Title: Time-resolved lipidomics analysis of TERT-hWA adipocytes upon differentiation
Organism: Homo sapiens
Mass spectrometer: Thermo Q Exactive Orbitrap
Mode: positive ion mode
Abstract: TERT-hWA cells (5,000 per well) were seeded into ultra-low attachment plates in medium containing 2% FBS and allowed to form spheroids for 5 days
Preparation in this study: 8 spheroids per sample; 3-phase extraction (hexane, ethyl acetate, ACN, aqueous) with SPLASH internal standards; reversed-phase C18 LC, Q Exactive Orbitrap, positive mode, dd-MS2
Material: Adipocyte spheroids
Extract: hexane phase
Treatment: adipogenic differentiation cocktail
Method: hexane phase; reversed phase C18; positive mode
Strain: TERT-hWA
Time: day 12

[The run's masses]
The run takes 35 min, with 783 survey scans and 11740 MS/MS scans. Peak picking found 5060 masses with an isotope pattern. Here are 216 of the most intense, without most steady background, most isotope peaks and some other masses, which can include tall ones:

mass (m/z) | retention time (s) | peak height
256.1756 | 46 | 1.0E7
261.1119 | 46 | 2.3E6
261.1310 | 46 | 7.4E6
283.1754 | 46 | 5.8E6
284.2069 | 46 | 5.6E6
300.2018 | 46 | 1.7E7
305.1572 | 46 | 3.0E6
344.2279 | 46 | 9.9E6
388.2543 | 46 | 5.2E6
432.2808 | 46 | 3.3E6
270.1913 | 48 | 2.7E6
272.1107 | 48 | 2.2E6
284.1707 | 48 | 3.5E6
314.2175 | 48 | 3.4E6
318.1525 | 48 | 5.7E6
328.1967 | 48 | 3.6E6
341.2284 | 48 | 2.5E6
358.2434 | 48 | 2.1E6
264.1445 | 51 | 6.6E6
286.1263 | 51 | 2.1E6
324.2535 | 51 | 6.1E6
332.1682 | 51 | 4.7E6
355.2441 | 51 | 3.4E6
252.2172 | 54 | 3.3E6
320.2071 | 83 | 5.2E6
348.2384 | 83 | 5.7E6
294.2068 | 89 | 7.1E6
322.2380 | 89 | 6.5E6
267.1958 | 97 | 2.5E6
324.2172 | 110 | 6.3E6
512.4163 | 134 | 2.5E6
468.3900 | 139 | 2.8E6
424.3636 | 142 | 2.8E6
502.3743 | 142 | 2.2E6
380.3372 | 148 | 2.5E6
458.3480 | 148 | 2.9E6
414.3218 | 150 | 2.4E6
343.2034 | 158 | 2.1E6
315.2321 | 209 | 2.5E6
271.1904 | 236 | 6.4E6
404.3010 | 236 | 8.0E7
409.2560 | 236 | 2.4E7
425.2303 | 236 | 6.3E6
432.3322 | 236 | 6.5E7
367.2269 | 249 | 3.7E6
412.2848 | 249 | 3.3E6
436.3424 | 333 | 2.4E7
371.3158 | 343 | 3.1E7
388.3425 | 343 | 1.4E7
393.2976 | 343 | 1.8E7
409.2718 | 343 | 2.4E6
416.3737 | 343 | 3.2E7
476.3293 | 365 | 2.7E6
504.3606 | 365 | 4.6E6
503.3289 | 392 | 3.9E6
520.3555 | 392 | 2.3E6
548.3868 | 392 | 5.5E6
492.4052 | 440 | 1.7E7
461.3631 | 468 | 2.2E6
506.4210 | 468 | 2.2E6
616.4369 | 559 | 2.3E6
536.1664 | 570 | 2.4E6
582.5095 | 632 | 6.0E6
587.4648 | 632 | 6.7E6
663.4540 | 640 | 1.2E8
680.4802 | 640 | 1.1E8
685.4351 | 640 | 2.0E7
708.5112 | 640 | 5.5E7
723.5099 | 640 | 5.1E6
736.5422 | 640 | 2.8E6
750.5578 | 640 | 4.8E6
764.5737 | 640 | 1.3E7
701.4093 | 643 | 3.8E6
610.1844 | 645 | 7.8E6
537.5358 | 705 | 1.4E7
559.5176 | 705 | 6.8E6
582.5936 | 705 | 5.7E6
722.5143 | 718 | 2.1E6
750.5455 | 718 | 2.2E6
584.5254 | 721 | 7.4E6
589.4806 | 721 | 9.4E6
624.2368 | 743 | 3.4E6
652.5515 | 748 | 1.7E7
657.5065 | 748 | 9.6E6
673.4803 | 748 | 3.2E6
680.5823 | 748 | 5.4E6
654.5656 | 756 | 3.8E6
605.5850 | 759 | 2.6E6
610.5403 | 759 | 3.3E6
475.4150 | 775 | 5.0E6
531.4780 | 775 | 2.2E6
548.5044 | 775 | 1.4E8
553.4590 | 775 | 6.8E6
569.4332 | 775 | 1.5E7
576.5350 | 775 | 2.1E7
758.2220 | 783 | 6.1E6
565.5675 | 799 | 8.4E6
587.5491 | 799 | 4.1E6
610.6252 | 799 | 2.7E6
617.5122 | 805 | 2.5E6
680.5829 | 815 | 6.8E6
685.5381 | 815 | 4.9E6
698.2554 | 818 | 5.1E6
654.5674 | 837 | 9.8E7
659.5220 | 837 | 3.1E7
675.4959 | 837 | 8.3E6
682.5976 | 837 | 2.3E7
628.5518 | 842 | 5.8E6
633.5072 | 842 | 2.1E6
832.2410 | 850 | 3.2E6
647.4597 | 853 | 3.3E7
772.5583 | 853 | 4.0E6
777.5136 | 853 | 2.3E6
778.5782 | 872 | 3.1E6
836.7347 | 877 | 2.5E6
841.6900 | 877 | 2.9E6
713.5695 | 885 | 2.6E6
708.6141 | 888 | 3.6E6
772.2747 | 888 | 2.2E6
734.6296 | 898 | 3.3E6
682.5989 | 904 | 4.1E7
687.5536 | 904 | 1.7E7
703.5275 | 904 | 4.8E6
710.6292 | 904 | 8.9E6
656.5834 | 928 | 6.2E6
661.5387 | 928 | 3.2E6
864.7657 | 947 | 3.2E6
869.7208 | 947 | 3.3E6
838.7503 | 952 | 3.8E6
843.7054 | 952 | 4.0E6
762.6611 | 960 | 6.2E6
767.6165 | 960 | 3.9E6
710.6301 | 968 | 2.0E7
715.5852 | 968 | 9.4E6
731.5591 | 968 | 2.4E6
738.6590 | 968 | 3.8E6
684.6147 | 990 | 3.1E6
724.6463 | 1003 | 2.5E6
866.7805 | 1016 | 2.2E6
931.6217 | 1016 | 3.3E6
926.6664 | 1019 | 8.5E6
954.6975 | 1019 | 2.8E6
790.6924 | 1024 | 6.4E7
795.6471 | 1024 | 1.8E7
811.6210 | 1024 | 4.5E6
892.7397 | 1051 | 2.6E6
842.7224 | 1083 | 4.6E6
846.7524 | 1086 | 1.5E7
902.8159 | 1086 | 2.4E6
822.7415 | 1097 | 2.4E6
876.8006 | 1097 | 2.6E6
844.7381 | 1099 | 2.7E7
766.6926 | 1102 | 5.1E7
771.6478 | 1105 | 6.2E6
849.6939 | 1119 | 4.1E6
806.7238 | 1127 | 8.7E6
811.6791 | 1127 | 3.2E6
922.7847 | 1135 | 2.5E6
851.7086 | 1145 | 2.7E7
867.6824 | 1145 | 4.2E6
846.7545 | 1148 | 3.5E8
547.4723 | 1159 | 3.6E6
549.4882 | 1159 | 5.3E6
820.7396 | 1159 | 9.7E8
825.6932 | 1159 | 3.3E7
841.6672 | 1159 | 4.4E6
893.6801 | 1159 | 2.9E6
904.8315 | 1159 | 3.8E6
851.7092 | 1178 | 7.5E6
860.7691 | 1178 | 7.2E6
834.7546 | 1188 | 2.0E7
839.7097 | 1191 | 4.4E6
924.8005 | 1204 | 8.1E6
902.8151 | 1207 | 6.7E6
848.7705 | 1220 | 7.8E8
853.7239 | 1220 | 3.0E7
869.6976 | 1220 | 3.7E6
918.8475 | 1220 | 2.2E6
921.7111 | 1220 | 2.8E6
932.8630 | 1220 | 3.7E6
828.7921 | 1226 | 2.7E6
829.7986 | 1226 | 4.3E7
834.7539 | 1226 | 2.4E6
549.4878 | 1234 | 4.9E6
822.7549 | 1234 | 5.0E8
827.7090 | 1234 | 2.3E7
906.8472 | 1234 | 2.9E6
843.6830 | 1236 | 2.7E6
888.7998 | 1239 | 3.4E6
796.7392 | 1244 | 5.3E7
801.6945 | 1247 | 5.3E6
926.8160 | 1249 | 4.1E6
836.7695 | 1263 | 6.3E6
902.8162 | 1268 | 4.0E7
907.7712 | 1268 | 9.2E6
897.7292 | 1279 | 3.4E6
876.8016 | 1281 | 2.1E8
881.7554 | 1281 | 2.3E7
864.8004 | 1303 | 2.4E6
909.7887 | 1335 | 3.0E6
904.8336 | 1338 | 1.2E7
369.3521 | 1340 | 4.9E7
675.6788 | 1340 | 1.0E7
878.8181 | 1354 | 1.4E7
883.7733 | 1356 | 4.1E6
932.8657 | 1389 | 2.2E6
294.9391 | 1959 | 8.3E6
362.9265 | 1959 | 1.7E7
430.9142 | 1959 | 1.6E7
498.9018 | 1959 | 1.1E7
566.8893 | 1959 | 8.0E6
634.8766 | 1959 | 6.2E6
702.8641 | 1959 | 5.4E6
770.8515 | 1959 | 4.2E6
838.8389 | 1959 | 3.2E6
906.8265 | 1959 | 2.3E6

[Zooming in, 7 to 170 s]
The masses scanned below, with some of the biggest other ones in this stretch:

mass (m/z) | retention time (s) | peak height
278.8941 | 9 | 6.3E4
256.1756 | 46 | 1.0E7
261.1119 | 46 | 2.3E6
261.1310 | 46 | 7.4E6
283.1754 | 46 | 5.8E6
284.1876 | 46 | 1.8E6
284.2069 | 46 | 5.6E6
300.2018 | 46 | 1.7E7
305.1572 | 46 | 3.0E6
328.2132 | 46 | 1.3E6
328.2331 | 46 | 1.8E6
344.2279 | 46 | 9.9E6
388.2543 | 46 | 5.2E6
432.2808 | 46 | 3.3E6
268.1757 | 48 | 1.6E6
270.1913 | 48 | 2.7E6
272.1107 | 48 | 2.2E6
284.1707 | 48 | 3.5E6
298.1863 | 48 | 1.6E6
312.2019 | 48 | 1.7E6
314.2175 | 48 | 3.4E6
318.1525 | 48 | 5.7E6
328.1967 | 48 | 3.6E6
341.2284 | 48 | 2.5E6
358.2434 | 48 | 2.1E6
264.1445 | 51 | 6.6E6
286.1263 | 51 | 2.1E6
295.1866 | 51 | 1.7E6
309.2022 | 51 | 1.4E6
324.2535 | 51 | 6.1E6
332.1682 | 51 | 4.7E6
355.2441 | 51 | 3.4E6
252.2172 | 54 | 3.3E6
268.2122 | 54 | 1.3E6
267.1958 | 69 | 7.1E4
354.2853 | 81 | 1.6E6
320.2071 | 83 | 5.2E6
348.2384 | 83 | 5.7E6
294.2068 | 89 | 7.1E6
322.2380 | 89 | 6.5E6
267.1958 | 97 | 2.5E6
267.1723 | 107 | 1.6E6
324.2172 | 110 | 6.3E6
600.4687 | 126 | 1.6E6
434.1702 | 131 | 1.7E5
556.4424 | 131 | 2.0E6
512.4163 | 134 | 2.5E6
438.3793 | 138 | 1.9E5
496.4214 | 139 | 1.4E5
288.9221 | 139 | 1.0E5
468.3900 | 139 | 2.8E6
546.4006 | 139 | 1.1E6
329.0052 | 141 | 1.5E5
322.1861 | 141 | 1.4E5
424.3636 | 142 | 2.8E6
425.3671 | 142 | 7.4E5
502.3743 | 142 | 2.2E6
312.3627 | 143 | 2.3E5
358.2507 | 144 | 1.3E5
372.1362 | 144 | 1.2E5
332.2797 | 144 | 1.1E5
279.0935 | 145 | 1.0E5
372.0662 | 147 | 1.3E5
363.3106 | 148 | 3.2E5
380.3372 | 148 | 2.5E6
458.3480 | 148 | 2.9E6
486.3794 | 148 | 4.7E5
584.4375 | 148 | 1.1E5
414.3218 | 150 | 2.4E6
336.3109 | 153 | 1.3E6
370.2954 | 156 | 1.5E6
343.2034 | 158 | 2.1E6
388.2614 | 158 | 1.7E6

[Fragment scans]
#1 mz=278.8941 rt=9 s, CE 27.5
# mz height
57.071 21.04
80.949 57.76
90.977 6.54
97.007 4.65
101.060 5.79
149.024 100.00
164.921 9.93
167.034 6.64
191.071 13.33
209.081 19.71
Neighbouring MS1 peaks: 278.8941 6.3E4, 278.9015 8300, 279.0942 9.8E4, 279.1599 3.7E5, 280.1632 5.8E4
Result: Fragments with one fitting formula: 57.071 C4H9+. The spectrum may be mixed.

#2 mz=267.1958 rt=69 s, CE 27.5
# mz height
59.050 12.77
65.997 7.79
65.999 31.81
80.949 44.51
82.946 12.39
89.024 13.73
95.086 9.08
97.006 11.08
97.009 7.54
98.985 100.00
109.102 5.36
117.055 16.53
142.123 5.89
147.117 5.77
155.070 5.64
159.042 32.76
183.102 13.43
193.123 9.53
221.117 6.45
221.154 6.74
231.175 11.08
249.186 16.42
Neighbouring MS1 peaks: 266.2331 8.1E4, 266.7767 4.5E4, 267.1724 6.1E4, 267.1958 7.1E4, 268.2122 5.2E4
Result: Best ion formula, uncertain: C16H27O3+. Much of the strong signal is not assigned to this ion. The spectrum may be mixed.

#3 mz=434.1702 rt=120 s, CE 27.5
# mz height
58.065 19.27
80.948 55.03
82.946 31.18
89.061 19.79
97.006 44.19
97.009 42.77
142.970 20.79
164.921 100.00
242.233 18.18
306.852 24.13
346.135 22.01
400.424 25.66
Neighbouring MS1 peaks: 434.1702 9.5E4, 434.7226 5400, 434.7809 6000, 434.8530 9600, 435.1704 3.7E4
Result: Fragments with one fitting formula: 89.061 C4H9O2+, 58.065 C3H8N+. Possible markers: 89.061 (polyethylene glycol unit).

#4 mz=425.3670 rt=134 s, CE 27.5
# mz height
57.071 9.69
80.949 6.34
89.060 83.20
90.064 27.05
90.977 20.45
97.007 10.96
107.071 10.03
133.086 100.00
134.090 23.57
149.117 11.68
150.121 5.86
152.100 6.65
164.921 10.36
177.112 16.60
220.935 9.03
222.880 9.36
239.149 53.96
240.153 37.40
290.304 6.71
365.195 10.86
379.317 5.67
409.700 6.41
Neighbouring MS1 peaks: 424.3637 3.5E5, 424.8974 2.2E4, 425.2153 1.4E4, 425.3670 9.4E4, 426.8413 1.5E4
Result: Likely Laureth-5, CCCCCCCCCCCCOCCOCCOCCOCCOCCO or a close isomer (C22H46O6, [M+NH4]+). What was isolated is the M+1 isotope of that ion. (p = 0.73)

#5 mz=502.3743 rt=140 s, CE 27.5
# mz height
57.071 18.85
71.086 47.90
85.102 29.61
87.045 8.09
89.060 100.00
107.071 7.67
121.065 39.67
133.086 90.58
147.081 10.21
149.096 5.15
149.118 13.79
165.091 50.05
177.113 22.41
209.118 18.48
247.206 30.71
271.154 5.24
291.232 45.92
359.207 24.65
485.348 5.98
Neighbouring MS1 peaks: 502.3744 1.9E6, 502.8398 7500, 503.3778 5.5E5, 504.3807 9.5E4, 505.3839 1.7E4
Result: The ion is C27H52NO7+. (p = 1.00). Class: Benzene and substituted derivatives.
Peak formulas, by exact mass:
- 57.071: C4H9+
- 71.086: C5H11+
- 85.102: C6H13+
- 87.045: C4H7O2+
- 107.071: C4H11O3+
- 121.065: C8H9O+
- 147.081: C10H11O+
- 149.096: C10H13O+
- 149.118: C7H17O3+
- 165.091: C10H13O2+
- 209.118: C12H17O3+
- 247.206: C17H27O+
- 271.154: C14H23O5+
- 359.207: C18H31O7+
- 485.348: C27H49O7+ loss of NH3

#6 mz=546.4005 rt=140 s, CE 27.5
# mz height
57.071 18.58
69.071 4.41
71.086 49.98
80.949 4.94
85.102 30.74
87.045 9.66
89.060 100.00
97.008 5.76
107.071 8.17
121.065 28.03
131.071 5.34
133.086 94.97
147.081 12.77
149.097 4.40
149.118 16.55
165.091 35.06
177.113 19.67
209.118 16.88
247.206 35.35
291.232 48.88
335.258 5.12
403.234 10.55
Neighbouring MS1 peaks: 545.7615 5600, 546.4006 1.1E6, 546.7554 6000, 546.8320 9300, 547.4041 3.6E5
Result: Level 3: related to the [M+NH4]+ ion of Nonoxynol-9, CCCCCCCCCc1ccc(OCCOCCOCCOCCOCCOCCOCCOCCOCCO)cc1, with -C4H8O2 (-88.0524 Da). That gives C29H52O8 ([M+NH4]+). Treat the relationship as a lead only.
Peak formulas, by exact mass:
- 57.071: C4H9+
- 71.086: C5H11+
- 85.102: C6H13+
- 87.045: C4H7O2+
- 107.071: C4H11O3+
- 121.065: C8H9O+
- 131.071: C6H11O3+
- 147.081: C10H11O+
- 149.097: C10H13O+
- 165.091: C10H13O2+
- 209.118: C12H17O3+
- 247.206: C17H27O+
- 291.232: C19H31O2+
- 403.234: C20H35O8+

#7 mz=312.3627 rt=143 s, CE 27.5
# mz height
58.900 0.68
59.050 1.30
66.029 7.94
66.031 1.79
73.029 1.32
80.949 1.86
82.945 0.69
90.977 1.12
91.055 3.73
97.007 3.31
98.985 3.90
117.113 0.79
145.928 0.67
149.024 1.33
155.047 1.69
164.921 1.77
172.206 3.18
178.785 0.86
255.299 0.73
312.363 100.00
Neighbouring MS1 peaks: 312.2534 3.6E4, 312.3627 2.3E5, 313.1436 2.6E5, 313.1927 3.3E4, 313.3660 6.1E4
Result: Fragments with one fitting formula: 172.206 C11H26N+, 91.055 C7H7+, 73.029 C3H5O2+, 59.050 C3H7O+. Possible markers: 91.055 (benzyl or tropylium).

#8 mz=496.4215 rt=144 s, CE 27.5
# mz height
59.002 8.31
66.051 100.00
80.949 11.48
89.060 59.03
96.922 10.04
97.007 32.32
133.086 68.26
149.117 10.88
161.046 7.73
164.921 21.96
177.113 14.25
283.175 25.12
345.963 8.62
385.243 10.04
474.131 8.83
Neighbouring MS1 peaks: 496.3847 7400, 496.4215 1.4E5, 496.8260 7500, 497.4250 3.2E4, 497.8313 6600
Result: Best ion formula, uncertain: C26H58NO7+. A better scan would help confirm this. Much of the strong signal is not assigned to this ion.

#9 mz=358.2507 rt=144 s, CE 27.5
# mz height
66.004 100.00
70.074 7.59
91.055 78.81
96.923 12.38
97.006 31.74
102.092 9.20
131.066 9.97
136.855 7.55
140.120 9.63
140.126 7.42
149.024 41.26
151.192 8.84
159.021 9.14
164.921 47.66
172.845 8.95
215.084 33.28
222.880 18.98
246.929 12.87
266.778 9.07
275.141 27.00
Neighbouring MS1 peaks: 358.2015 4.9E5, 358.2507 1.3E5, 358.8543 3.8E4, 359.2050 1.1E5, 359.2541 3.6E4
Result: Fragments with one fitting formula: 102.092 C5H12NO+, 91.055 C7H7+. Possible markers: 91.055 (benzyl or tropylium). The spectrum may be mixed.

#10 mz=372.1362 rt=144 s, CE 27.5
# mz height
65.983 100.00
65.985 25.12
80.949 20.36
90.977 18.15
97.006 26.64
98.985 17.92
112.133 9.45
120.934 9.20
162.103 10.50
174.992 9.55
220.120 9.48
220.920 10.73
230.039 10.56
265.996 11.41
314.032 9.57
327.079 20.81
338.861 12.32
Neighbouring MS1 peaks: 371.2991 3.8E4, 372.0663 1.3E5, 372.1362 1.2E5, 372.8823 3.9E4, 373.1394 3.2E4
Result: Fragments with one fitting formula: 162.103 C9H12N3+. The spectrum may be mixed.

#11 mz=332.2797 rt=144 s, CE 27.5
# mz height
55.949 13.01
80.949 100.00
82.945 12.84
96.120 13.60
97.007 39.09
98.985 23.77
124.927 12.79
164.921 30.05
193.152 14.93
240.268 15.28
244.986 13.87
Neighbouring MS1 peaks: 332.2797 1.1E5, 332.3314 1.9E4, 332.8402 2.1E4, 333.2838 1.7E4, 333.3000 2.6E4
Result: The ion is C18H38NO4+. This ion alone may not settle the call. Much of the strong signal is not assigned to this ion.

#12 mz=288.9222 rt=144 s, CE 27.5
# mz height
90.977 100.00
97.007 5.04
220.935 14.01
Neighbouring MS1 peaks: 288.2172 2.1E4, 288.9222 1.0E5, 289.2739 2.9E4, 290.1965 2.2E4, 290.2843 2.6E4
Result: Reads as inorganic or metal-containing ion. (p = 0.80)

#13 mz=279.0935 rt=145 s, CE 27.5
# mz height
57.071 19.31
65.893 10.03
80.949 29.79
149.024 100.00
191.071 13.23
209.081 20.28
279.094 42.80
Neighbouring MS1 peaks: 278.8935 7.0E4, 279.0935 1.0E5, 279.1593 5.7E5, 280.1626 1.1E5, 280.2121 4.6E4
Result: Best ion formula, uncertain: C18H16OP+. Much of the strong signal is not assigned to this ion. The spectrum may be mixed.

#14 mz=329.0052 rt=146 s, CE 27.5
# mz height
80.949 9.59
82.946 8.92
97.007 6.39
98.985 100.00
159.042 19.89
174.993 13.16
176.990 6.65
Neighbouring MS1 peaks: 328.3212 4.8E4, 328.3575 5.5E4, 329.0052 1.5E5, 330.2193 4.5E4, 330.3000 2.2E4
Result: Best ion formula, uncertain: C9H19Cl3O4P+. What was isolated is the M+2 isotope of that ion.

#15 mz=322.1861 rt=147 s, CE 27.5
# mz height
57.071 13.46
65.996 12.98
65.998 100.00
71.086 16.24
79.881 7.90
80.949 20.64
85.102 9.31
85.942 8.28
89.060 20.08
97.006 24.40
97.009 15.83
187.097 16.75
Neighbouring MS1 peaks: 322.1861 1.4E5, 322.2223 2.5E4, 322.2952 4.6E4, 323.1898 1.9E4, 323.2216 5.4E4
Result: Best ion formula, uncertain: C14H28NO7+. The call may need more than this one scan. (p = 0.82).
Peak formulas, by exact mass:
- 57.071: C4H9+
- 71.086: C5H11+
- 85.102: C6H13+
- 89.060: C4H9O2+
- 187.097: C9H15O4+

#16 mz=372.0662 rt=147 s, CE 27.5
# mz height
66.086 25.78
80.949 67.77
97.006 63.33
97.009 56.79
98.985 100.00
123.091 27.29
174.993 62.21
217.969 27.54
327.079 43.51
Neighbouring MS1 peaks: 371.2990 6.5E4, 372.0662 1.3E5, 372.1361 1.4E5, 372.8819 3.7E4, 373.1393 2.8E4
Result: Reads as inorganic or metal-containing ion. A better scan would help confirm this. (p = 0.78) The spectrum may be mixed.

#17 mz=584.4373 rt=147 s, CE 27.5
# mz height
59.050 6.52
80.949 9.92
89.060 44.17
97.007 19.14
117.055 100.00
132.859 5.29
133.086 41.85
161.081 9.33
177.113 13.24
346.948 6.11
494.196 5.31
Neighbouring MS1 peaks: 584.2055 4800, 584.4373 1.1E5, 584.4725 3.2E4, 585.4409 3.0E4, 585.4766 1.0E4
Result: Tentatively CCCCCCCCCCCCOCCOCCOCCOCCOCCOCCOCCOCC(=O)OC or a related isomer (C29H58O10, [M+NH4]+). (p = 0.67).
Peak formulas, by exact mass:
- 59.050: C3H7O+
- 89.060: C4H9O2+
- 117.055: C5H9O3+
- 133.086: C6H13O3+
- 161.081: C7H13O4+
- 177.113: C8H17O4+

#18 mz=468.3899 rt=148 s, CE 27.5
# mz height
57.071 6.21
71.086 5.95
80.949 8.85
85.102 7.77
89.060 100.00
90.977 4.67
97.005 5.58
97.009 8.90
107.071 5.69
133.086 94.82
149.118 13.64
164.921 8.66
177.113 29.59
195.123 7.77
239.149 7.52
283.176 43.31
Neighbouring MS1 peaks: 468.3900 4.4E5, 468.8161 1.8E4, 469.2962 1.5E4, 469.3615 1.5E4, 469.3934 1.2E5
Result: Ion C24H54NO7+, likely [M+NH4]+ of C24H50O7; structure open. (p = 0.81). Class: Organooxygen compounds.
Possible structures for C24H50O7 [M+NH4]+ (probability):
- 0.38 Hexaethylene glycol monododecyl ether, CCCCCCCCCCCCOCCOCCOCCOCCOCCOCCO
- 0.05 CCCCCCCCCCC(C)OCCOCCOCCOCCOCCOCCO (in silico)
- 0.57 not listed
Peak formulas, by exact mass:
- 57.071: C4H9+
- 71.086: C5H11+
- 85.102: C6H13+
- 107.071: C4H11O3+
- 149.118: C7H17O3+
- 195.123: C8H19O5+
- 239.149: C10H23O6+
- 283.176: C12H27O7+

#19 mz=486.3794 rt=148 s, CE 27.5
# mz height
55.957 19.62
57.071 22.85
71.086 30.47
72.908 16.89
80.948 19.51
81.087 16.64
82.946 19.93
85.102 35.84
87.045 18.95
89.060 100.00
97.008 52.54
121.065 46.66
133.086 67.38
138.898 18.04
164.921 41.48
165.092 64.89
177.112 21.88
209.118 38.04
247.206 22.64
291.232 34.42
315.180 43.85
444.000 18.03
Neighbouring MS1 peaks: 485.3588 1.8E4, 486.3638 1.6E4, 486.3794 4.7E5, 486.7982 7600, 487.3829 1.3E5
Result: Ion C27H52NO6+, likely [M+NH4]+ of C27H48O6; structure open. A better scan would help confirm this. (p = 0.78).
Peak formulas, by exact mass:
- 57.071: C4H9+
- 71.086: C5H11+
- 85.102: C6H13+
- 87.045: C4H7O2+
- 121.065: C8H9O+
- 165.092: C10H13O2+
- 209.118: C12H17O3+
- 247.206: C17H27O+
- 315.180: C16H27O6+

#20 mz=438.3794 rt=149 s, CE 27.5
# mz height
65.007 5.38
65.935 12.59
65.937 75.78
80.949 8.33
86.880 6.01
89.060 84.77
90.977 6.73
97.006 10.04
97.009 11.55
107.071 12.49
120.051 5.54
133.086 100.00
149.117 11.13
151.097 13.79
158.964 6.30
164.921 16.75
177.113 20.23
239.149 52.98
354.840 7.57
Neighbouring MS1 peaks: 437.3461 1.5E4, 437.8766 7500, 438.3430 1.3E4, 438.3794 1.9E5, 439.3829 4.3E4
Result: Ion C23H52NO6+, likely [M+NH4]+ of C23H48O6; structure open. (p = 0.86). Class: Organooxygen compounds.
Peak formulas, by exact mass:
- 107.071: C4H11O3+
- 149.117: C7H17O3+
- 151.097: C6H15O4+
- 239.149: C10H23O6+

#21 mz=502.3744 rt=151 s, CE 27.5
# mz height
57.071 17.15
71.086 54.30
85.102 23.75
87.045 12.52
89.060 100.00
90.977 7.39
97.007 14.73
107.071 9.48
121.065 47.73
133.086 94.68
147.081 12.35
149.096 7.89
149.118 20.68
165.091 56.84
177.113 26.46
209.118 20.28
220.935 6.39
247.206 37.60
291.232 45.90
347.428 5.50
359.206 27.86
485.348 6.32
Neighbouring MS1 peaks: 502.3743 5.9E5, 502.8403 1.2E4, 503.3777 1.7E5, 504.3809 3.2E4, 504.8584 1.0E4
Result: Tentatively CCCCCCCCCc1ccc(OCCOCCOCCOCCOCCOCCO)cc1 or a related isomer (C27H48O7, [M+NH4]+). (p = 0.52). Class: Phenol ethers.
Possible structures for C27H48O7 [M+NH4]+ (probability):
- 0.41 CCCCCCCCCc1ccc(OCCOCCOCCOCCOCCOCCO)cc1
- 0.15 CCCCCCC(C)(C)c1ccc(OCCOCCOCCOCCOCCOCCO)cc1
- 0.05 CCCCCCCCCc1ccccc1OCCOCCOCCOCCOCCOCCO
- 0.39 not listed
Peak formulas, by exact mass:
- 57.071: C4H9+
- 71.086: C5H11+
- 85.102: C6H13+
- 87.045: C4H7O2+
- 107.071: C4H11O3+
- 121.065: C8H9O+
- 147.081: C10H11O+
- 149.096: C10H13O+
- 149.118: C7H17O3+
- 165.091: C10H13O2+
- 209.118: C12H17O3+
- 247.206: C17H27O+
- 485.348: C27H49O7+ loss of NH3

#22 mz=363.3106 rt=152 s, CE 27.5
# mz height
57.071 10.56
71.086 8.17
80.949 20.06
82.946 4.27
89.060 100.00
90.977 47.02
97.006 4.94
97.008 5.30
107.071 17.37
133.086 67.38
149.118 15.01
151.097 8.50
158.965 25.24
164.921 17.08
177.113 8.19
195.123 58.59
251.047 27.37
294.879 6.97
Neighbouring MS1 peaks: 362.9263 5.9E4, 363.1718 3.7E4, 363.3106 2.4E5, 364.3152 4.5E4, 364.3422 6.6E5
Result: Ion C20H43O5+, likely [M+H]+ of C20H42O5; structure open. (p = 0.96). Class: Organooxygen compounds.
Peak formulas, by exact mass:
- 57.071: C4H9+
- 71.086: C5H11+
- 107.071: C4H11O3+
- 149.118: C7H17O3+
- 151.097: C6H15O4+
- 195.123: C8H19O5+

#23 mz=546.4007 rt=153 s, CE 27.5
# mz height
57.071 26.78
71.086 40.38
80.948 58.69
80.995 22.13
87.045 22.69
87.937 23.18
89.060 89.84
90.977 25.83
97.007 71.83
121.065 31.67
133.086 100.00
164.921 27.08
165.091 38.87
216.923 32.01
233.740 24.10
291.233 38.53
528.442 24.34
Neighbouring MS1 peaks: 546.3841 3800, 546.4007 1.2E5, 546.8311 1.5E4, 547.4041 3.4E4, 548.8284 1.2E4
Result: Ion C29H56NO8+, likely [M+NH4]+ of C29H52O8; structure open. (p = 0.71). Class: Phenol ethers.
Possible structures for C29H52O8 [M+NH4]+ (probability):
- 0.39 CCCCCCCCCc1ccc(OCCOCCOCCOCCOCCOCCOCCO)cc1
- 0.05 CC(C)CCCCCCc1ccc(OCCOCCOCCOCCOCCOCCOCCO)cc1
- 0.56 not listed
Peak formulas, by exact mass:
- 57.071: C4H9+
- 71.086: C5H11+
- 87.045: C4H7O2+
- 121.065: C8H9O+
- 165.091: C10H13O2+
- 291.233: C19H31O2+

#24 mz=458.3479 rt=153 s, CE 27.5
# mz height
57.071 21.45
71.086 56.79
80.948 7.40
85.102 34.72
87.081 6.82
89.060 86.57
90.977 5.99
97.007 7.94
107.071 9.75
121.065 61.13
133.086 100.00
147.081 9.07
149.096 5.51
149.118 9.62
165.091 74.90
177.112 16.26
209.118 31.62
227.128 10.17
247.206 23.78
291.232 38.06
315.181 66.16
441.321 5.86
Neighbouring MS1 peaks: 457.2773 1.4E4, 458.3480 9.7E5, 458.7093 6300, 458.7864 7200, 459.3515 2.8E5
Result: Tentatively CCCCCCCCCc1ccc(OCCOCCOCCOCCOCCO)cc1 or a related isomer (C25H44O6, [M+NH4]+). (p = 0.51).
Possible structures for C25H44O6 [M+NH4]+ (probability):
- 0.17 CCCCCCCCCc1ccc(OCCOCCOCCOCCOCCO)cc1
- 0.13 CCCCCCC(C)(C)c1ccc(OCCOCCOCCOCCOCCO)cc1
- 0.70 not listed
Peak formulas, by exact mass:
- 57.071: C4H9+
- 71.086: C5H11+
- 85.102: C6H13+
- 87.081: C5H11O+
- 107.071: C4H11O3+
- 121.065: C8H9O+
- 147.081: C10H11O+
- 149.096: C10H13O+
- 149.118: C7H17O3+
- 165.091: C10H13O2+
- 209.118: C12H17O3+
- 227.128: C12H19O4+
- 247.206: C17H27O+
- 315.181: C16H27O6+

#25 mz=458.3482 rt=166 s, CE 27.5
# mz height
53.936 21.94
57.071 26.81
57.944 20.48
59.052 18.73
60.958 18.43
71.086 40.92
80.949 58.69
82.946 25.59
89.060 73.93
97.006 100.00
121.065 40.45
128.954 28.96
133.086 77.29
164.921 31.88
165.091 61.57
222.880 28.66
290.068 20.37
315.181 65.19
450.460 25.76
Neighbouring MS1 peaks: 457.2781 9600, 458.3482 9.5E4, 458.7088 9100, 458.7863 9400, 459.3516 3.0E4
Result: Best ion formula, uncertain: C25H48NO6+. Much of the strong signal is not assigned to this ion.

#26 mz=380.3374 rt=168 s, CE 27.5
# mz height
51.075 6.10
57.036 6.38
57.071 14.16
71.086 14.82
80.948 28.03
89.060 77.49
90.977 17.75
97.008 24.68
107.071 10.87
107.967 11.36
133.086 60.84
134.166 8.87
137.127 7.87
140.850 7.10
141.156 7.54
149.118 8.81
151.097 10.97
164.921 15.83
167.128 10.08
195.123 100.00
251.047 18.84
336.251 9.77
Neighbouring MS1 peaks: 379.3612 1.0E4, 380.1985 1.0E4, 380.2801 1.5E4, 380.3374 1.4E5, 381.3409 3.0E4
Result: This mass peaks at the same time as that of scan 22, and the two masses fit one molecule, C20H42O5, as [M+H]+ there and [M+NH4]+ here. Tentatively 3,6,9,12-Tetraoxatetracosan-1-ol, CCCCCCCCCCCCOCCOCCOCCOCCO or a related isomer (C20H42O5, [M+NH4]+). (p = 0.58).
Peak formulas, by exact mass:
- 57.071: C4H9+
- 71.086: C5H11+
- 107.071: C4H11O3+
- 149.118: C7H17O3+
- 151.097: C6H15O4+
- 195.123: C8H19O5+

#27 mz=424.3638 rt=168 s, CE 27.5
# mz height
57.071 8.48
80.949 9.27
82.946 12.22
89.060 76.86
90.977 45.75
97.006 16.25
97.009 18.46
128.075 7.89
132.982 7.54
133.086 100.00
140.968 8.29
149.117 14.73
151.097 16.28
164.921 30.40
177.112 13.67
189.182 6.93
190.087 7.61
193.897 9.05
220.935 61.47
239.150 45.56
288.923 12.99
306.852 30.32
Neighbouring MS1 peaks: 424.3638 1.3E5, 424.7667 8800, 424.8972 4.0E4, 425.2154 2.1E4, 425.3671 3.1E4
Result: Tentatively Laureth-5, CCCCCCCCCCCCOCCOCCOCCOCCOCCO or a related isomer (C22H46O6, [M+NH4]+). (p = 0.58). Class: Organooxygen compounds.
Peak formulas, by exact mass:
- 57.071: C4H9+
- 149.117: C7H17O3+
- 151.097: C6H15O4+
- 239.150: C10H23O6+

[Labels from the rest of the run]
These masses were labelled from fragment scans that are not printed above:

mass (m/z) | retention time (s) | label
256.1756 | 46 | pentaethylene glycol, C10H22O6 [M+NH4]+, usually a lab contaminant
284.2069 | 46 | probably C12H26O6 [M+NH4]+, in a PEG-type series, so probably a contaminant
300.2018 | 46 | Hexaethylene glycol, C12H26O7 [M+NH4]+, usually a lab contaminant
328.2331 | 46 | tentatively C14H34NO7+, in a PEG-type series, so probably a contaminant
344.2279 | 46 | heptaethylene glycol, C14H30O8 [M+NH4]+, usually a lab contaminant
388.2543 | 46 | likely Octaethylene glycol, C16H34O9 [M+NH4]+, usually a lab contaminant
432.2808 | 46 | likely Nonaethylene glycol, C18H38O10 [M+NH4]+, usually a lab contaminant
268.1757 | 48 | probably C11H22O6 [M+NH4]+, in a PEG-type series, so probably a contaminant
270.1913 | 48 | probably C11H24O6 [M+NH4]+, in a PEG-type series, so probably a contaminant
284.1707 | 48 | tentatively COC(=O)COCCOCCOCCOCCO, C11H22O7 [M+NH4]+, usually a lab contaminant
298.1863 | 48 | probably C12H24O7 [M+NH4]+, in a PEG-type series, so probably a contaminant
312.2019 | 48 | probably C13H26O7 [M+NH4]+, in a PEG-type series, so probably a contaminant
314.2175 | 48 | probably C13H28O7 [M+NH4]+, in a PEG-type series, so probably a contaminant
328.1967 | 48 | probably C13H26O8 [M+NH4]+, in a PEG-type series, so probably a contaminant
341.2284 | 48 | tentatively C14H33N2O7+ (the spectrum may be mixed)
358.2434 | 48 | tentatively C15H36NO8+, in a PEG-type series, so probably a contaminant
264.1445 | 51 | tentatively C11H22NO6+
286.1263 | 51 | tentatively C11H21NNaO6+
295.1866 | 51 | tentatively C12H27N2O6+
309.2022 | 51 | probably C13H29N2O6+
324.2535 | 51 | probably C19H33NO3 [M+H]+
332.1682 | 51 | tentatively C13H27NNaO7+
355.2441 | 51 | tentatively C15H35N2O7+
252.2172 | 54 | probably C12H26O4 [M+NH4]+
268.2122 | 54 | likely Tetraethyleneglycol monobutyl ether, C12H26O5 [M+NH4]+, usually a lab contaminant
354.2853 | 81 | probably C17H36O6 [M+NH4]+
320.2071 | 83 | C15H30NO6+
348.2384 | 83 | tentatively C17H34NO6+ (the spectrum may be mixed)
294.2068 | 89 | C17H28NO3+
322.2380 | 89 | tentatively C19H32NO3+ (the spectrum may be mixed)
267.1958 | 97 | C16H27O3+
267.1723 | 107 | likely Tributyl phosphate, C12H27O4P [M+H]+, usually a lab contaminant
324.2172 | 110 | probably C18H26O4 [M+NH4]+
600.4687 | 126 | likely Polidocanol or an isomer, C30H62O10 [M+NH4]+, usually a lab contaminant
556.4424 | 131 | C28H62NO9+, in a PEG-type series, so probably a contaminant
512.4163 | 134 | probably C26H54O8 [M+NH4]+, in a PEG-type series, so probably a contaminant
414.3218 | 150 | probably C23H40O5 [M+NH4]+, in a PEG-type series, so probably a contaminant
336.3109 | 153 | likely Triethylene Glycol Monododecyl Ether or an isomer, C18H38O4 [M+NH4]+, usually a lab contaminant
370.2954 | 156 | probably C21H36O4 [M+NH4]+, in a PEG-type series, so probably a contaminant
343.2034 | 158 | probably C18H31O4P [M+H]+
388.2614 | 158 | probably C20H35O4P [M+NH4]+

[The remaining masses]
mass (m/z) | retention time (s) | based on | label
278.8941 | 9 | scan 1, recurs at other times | no label (perhaps background, or a peak's tail)
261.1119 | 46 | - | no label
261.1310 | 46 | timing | probably [M+Na]+ of the molecule that gives 256.1756 (pentaethylene glycol), usually a lab contaminant
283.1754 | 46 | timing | probably [M+H]+ of the molecule that gives 300.2018 (Hexaethylene glycol), usually a lab contaminant
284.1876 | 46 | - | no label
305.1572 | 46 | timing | probably [M+Na]+ of the molecule that gives 300.2018 (Hexaethylene glycol), usually a lab contaminant
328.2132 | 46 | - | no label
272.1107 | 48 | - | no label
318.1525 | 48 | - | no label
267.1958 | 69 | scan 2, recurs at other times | tentatively C16H27O3+ (the spectrum may be mixed) (perhaps background, or a peak's tail)
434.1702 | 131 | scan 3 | no label
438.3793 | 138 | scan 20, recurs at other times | probably C23H48O6 [M+NH4]+ (perhaps background, or a peak's tail)
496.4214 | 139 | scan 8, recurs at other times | tentatively C26H58NO7+ (the spectrum may be mixed) (perhaps background, or a peak's tail)
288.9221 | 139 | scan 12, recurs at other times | probably an inorganic or metal-containing ion (perhaps background, or a peak's tail)
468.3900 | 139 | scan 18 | probably C24H50O7 [M+NH4]+, in a PEG-type series, so probably a contaminant
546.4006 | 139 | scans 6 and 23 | probably C29H52O8 [M+NH4]+, in a PEG-type series, so probably a contaminant
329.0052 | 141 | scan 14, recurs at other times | perhaps an isotope peak of C9H19Cl3O4P+ (perhaps background, or a peak's tail)
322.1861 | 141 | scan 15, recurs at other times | tentatively C14H28NO7+ (perhaps background, or a peak's tail)
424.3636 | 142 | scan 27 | tentatively Laureth-5 or an isomer, C22H46O6 [M+NH4]+, usually a lab contaminant
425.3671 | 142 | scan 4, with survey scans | probably an isotope peak of 424.3636
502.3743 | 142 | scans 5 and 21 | tentatively CCCCCCCCCc1ccc(OCCOCCOCCOCCOCCOCCO)cc1 or an isomer, C27H48O7 [M+NH4]+, usually a lab contaminant
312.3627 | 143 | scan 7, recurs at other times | no label (perhaps background, or a peak's tail)
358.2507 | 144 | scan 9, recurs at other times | no label (perhaps background, or a peak's tail)
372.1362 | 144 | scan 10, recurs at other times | no label (perhaps background, or a peak's tail)
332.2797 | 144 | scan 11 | probably C18H38NO4+ (the spectrum may be mixed)
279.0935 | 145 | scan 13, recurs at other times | tentatively C18H16OP+ (the spectrum may be mixed) (perhaps background, or a peak's tail)
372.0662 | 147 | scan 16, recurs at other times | probably an inorganic or metal-containing ion (perhaps background, or a peak's tail)
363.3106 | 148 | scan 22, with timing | probably [M+H]+ of the molecule that gives 380.3372 (tentatively 3,6,9,12-Tetraoxatetracosan-1-ol or an isomer), usually a lab contaminant
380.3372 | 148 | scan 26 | tentatively 3,6,9,12-Tetraoxatetracosan-1-ol or an isomer, C20H42O5 [M+NH4]+, usually a lab contaminant
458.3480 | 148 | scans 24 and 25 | tentatively CCCCCCCCCc1ccc(OCCOCCOCCOCCOCCO)cc1 or an isomer, C25H44O6 [M+NH4]+, usually a lab contaminant
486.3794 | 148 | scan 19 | probably C27H48O6 [M+NH4]+
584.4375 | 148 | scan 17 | tentatively CCCCCCCCCCCCOCCOCCOCCOCCOCCOCCOCCOCC(=O)OC or an isomer, C29H58O10 [M+NH4]+, usually a lab contaminant

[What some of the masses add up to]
- At 46 s, 3 masses probably come from one molecule, Hexaethylene glycol (C12H26O7), usually a lab contaminant: 300.2018 [M+NH4]+, 283.1754 [M+H]+ and 305.1572 [M+Na]+.
- At 46 s, 2 masses probably come from one molecule, pentaethylene glycol (C10H22O6), usually a lab contaminant: 256.1756 [M+NH4]+ and 261.1310 [M+Na]+.
- At 148 s, 2 masses probably come from one molecule, tentatively 3,6,9,12-Tetraoxatetracosan-1-ol or an isomer (C20H42O5), usually a lab contaminant: 380.3372 [M+NH4]+ and 363.3106 [M+H]+.